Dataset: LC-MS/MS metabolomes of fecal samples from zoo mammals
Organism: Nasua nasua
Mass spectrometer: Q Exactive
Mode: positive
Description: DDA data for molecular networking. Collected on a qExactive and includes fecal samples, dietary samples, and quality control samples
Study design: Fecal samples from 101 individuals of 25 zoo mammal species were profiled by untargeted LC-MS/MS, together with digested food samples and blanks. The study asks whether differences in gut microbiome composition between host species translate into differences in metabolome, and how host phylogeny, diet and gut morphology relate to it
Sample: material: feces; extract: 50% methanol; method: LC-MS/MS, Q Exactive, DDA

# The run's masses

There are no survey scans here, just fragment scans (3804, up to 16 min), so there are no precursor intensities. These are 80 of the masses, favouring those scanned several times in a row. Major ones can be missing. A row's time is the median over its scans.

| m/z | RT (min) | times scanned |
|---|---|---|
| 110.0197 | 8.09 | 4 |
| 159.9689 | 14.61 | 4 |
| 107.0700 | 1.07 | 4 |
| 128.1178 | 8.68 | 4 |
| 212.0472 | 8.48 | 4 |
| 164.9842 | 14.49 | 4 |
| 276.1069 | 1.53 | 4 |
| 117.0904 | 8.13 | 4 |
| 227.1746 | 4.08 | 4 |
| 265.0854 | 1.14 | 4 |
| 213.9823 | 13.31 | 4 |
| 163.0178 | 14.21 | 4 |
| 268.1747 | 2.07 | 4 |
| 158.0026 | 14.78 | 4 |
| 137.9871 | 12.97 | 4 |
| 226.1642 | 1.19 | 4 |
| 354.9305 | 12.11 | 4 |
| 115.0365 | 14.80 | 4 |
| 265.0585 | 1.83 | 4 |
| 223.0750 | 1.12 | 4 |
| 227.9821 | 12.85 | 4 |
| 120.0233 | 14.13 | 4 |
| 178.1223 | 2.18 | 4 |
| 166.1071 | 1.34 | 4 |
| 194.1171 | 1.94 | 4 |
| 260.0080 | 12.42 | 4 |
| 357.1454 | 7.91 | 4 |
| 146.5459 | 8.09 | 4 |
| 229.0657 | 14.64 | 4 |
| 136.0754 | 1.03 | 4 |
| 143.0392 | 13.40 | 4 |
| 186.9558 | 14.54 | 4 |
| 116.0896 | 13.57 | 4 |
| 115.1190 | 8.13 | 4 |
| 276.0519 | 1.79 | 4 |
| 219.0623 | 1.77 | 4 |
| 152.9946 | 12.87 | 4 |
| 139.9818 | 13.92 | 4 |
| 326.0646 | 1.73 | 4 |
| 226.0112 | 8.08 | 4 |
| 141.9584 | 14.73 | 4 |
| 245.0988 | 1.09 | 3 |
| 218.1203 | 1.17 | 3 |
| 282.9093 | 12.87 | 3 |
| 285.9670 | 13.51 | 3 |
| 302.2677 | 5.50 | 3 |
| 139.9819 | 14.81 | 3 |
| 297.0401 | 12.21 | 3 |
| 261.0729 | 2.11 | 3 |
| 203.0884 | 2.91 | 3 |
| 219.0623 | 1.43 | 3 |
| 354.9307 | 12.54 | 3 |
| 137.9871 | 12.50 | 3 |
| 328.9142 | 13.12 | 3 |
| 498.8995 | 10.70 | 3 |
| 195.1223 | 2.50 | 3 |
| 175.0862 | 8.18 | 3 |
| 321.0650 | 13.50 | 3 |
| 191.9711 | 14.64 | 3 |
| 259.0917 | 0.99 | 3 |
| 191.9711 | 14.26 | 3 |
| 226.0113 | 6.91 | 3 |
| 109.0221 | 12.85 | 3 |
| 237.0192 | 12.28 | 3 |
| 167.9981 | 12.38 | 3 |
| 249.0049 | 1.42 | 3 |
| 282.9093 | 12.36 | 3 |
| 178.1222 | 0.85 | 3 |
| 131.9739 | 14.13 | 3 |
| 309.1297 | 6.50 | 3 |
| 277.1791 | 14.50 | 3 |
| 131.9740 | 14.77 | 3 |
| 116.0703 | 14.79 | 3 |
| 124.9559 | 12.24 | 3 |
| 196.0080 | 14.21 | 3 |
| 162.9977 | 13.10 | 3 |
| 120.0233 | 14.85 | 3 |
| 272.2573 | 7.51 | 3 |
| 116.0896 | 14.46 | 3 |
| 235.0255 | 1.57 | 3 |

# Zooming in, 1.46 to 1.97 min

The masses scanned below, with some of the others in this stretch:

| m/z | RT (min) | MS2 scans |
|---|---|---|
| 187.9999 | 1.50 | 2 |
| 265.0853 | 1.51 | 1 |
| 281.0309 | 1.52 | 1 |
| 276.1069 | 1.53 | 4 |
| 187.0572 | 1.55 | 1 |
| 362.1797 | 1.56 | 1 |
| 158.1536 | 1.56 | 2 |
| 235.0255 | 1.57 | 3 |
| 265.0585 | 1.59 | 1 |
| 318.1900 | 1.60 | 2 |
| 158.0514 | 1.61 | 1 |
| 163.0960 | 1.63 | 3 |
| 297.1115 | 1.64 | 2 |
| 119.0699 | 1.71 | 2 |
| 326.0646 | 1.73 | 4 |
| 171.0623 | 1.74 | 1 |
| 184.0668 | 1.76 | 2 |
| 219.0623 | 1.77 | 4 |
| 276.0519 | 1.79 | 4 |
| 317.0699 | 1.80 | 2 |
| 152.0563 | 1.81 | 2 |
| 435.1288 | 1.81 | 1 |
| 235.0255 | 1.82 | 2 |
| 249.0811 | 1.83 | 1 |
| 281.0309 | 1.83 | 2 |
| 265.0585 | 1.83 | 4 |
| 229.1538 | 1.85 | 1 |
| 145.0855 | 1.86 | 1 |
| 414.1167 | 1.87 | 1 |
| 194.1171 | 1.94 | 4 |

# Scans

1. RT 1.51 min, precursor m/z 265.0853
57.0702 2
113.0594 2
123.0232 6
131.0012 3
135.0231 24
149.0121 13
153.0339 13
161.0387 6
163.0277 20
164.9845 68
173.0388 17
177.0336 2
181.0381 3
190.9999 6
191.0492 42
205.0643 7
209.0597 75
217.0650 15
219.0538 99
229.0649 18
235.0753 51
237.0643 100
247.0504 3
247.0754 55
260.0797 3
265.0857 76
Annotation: Probably not a sample metabolite as such: calcium adduct ion, CaC12H16N3Na+. Estimated probability 0.75.

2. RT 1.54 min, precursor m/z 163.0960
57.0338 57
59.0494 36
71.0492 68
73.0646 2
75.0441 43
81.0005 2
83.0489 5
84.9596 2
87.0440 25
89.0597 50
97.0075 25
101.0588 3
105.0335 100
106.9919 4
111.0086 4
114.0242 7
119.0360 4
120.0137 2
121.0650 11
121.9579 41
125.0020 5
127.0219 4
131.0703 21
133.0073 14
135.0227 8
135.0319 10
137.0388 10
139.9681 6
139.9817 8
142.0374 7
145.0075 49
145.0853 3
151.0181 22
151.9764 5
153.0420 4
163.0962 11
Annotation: The ion is C7H15O4+. This ion alone may not settle the call. Estimated probability 0.98.
Fragment ions:
  163.0962 = C7H15O4+ precursor
  131.0703 = C6H11O3+ loss of CH4O
  89.0597 = C4H9O2+ loss of C3H6O2
  87.0440 = C4H7O2+ loss of C3H8O2
  83.0489 = C5H7O+
  75.0441 = C3H7O2+ loss of C4H8O2
  71.0492 = C4H7O+ loss of C3H8O3
  59.0494 = C3H7O+ loss of C4H8O3
  57.0338 = C3H5O+ loss of C4H10O3

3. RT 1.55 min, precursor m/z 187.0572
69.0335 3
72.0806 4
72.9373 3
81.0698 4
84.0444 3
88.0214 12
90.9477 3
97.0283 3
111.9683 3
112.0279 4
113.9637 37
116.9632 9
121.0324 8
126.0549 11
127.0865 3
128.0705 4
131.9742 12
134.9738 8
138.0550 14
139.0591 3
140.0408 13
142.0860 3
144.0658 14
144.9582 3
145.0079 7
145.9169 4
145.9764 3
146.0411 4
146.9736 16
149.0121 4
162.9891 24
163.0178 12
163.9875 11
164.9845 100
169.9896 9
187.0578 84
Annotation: Probably not a sample metabolite as such: calcium adduct ion, CaC6H15N2S+. Estimated probability 0.52.

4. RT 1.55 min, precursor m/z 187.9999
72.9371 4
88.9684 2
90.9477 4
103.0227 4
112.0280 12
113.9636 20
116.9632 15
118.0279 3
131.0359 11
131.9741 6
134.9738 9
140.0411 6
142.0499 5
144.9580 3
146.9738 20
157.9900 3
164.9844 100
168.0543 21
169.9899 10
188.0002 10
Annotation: Likely inorganic or metal-containing ion. Estimated probability 0.80.

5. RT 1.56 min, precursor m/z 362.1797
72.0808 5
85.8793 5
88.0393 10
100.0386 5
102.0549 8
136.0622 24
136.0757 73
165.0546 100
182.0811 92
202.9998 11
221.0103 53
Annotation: Tentative composition C15H25N5NaO4+. This ion alone may not settle the call. Estimated probability 0.65.
Fragment ions:
  182.0811 = C9H12NO3+ loss of C6H13N4NaO
  165.0546 = C9H9O3+ loss of C6H16N5NaO
  136.0757 = C8H10NO+
  136.0622 = C5H6N5+
  102.0549 = C4H8NO2+
  100.0386 = C4H6NO2+
  88.0393 = C3H6NO2+
  72.0808 = C4H10N+

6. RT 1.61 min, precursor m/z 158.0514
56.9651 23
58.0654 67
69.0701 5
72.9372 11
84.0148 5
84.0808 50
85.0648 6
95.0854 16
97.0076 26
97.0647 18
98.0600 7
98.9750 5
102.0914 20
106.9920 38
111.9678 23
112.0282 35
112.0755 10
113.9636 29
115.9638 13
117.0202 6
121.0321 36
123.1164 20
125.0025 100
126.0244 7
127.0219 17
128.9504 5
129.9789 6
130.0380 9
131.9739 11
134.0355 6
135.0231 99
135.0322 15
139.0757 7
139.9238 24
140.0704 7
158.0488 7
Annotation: Fragments with one fitting formula: 112.0755 C6H10NO+, 98.0600 C5H8NO+, 97.0647 C6H9O+, 85.0648 C5H9O+, 84.0808 C5H10N+. Often a marker: 84.0808 (lysine or pipecolate immonium); isomers are possible. Formula: undetermined. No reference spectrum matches.

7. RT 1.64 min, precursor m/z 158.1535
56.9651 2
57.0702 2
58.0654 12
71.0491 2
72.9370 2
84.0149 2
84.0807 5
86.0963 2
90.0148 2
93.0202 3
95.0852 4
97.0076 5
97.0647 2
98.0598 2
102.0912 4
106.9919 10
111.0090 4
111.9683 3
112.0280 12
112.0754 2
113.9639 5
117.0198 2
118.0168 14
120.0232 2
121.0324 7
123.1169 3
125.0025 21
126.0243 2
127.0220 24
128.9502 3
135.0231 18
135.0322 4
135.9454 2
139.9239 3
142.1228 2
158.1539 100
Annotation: Tentative composition C9H20NO+. This scan alone may not settle the call.

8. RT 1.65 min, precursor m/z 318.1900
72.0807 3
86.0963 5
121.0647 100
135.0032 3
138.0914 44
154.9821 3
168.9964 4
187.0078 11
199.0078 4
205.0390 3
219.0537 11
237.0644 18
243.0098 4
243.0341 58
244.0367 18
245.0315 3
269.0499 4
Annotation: Fragments with one fitting formula: 138.0914 C8H12NO+, 121.0647 C8H9O+. Formula: undetermined. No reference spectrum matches.

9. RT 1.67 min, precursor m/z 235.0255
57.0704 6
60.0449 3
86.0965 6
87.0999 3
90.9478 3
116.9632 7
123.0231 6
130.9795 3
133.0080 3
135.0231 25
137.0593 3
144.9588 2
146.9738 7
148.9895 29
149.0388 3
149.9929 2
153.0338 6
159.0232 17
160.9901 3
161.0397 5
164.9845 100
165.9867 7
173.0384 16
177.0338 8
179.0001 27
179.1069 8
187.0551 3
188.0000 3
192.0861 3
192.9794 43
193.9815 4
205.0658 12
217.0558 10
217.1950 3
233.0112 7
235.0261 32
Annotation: Probably not a sample metabolite as such: iron adduct ion, FeC7H15O5+. This scan alone may not settle the call. Estimated probability 0.92.

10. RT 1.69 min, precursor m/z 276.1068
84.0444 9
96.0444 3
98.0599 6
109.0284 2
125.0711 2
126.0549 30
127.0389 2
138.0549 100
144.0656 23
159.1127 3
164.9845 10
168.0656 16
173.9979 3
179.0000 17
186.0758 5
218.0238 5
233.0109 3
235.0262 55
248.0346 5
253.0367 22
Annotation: Likely N-Acetylmuramic Acid, CC(=O)NC1C(O)OC(CO)C(O)C1OC(C)C(=O)O (C11H19NO8, [M+H-H2O]+). Estimated probability 0.73. Likely class: Organooxygen compounds.
Chance of each structure:
  73% N-Acetylmuramic Acid, CC(=O)NC1C(O)OC(CO)C(O)C1OC(C)C(=O)O as [M+H-H2O]+
  13% CC(O)=NC1C2OCC(O2)C(O)C1OC(C)C(=O)O as [M+H]+
  14% none of these
Fragment ions:
  186.0758 = C8H12NO4+ loss of C3H6O3
  168.0656 = C8H10NO3+ loss of C3H8O4
  144.0656 = C6H10NO3+ loss of C5H8O4
  138.0549 = C7H8NO2+ loss of C4H10O5
  126.0549 = C6H8NO2+ loss of C5H10O5
  98.0599 = C5H8NO+ loss of C6H10O6
  84.0444 = C4H6NO+ loss of C7H12O6

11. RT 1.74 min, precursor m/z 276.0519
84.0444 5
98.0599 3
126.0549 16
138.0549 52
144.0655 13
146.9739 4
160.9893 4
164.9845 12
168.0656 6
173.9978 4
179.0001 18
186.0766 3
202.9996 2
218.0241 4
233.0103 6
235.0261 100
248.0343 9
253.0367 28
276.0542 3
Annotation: Probably not a sample metabolite as such: iron adduct ion, FeC9H18NO5+. This scan alone may not settle the call. Estimated probability 0.72.

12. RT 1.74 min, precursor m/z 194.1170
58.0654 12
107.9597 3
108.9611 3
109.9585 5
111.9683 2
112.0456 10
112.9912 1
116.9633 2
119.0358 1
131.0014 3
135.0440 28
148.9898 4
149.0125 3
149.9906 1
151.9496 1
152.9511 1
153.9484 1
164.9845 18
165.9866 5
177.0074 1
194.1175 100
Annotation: Tentative composition C11H16NO2+.

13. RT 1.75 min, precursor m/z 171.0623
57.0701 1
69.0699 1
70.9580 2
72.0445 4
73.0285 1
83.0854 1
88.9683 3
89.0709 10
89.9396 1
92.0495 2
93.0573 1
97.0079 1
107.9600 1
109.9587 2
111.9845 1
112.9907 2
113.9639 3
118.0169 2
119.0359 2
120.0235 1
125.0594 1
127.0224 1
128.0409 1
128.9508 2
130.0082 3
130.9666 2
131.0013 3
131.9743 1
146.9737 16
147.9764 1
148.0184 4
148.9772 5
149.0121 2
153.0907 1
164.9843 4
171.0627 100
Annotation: The ion is C6H12NaO4+. This ion alone may not settle the call.

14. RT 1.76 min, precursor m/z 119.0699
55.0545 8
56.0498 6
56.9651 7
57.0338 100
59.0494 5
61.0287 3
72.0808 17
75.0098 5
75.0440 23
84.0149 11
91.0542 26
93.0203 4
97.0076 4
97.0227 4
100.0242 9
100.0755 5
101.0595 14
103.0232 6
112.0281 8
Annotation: C5H11O3+; most likely C5H10O3 as [M+H]+. No structure assigned. Estimated probability 0.85.
Fragment ions:
  101.0595 = C5H9O2+ loss of H2O
  75.0440 = C3H7O2+ loss of C2H4O
  59.0494 = C3H7O+ loss of C2H4O2
  57.0338 = C3H5O+ loss of C2H6O2
  55.0545 = C4H7+ loss of CH2O2 + H2O

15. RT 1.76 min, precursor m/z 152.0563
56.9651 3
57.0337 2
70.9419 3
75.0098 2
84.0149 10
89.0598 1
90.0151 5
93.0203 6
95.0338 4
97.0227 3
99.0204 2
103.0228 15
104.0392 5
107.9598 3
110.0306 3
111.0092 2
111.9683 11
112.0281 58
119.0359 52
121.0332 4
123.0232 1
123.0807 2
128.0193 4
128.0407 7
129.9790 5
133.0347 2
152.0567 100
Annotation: Likely inorganic or metal-containing ion. This scan alone may not settle the call. Estimated probability 0.78.

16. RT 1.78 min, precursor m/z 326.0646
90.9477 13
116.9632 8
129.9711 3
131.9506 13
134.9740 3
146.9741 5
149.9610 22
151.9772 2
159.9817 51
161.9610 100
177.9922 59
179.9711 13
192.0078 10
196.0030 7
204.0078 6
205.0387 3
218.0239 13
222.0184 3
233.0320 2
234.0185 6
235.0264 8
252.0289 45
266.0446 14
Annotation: Probably not a sample metabolite as such: iron adduct ion, FeC10H22O8+. Estimated probability 0.85.

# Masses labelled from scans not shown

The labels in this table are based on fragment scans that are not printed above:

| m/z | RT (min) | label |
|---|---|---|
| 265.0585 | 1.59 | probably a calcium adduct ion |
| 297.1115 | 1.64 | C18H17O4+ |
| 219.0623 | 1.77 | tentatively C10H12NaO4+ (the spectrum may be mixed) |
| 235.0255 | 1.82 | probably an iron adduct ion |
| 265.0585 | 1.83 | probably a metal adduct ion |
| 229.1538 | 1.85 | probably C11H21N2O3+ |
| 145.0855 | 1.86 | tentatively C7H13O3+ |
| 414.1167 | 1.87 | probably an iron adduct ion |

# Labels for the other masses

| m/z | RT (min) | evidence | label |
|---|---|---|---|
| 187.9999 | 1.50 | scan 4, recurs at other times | probably an inorganic or metal-containing ion (perhaps background, or a peak's tail) |
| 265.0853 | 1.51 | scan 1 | probably a calcium adduct ion |
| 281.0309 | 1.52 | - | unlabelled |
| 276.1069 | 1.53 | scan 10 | likely N-Acetylmuramic Acid, C11H19NO8 [M+H-H2O]+ |
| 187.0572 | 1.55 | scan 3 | probably a calcium adduct ion |
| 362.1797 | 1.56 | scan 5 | tentatively C15H25N5NaO4+ |
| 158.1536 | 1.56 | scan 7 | tentatively C9H20NO+ |
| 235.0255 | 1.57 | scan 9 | probably an iron adduct ion |
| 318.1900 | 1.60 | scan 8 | unlabelled |
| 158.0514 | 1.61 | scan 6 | unlabelled |
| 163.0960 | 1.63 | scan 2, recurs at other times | probably C7H15O4+ (perhaps background, or a peak's tail) |
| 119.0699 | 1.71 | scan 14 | probably C5H10O3 [M+H]+ |
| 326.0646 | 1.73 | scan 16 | probably an iron adduct ion |
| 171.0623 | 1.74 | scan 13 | probably C6H12NaO4+ |
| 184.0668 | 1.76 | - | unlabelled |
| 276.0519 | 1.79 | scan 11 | probably an iron adduct ion |
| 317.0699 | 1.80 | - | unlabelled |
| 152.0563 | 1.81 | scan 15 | probably an inorganic or metal-containing ion |
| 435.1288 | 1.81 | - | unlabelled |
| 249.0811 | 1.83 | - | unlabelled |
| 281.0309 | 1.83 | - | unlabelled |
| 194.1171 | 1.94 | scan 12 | tentatively C11H16NO2+ |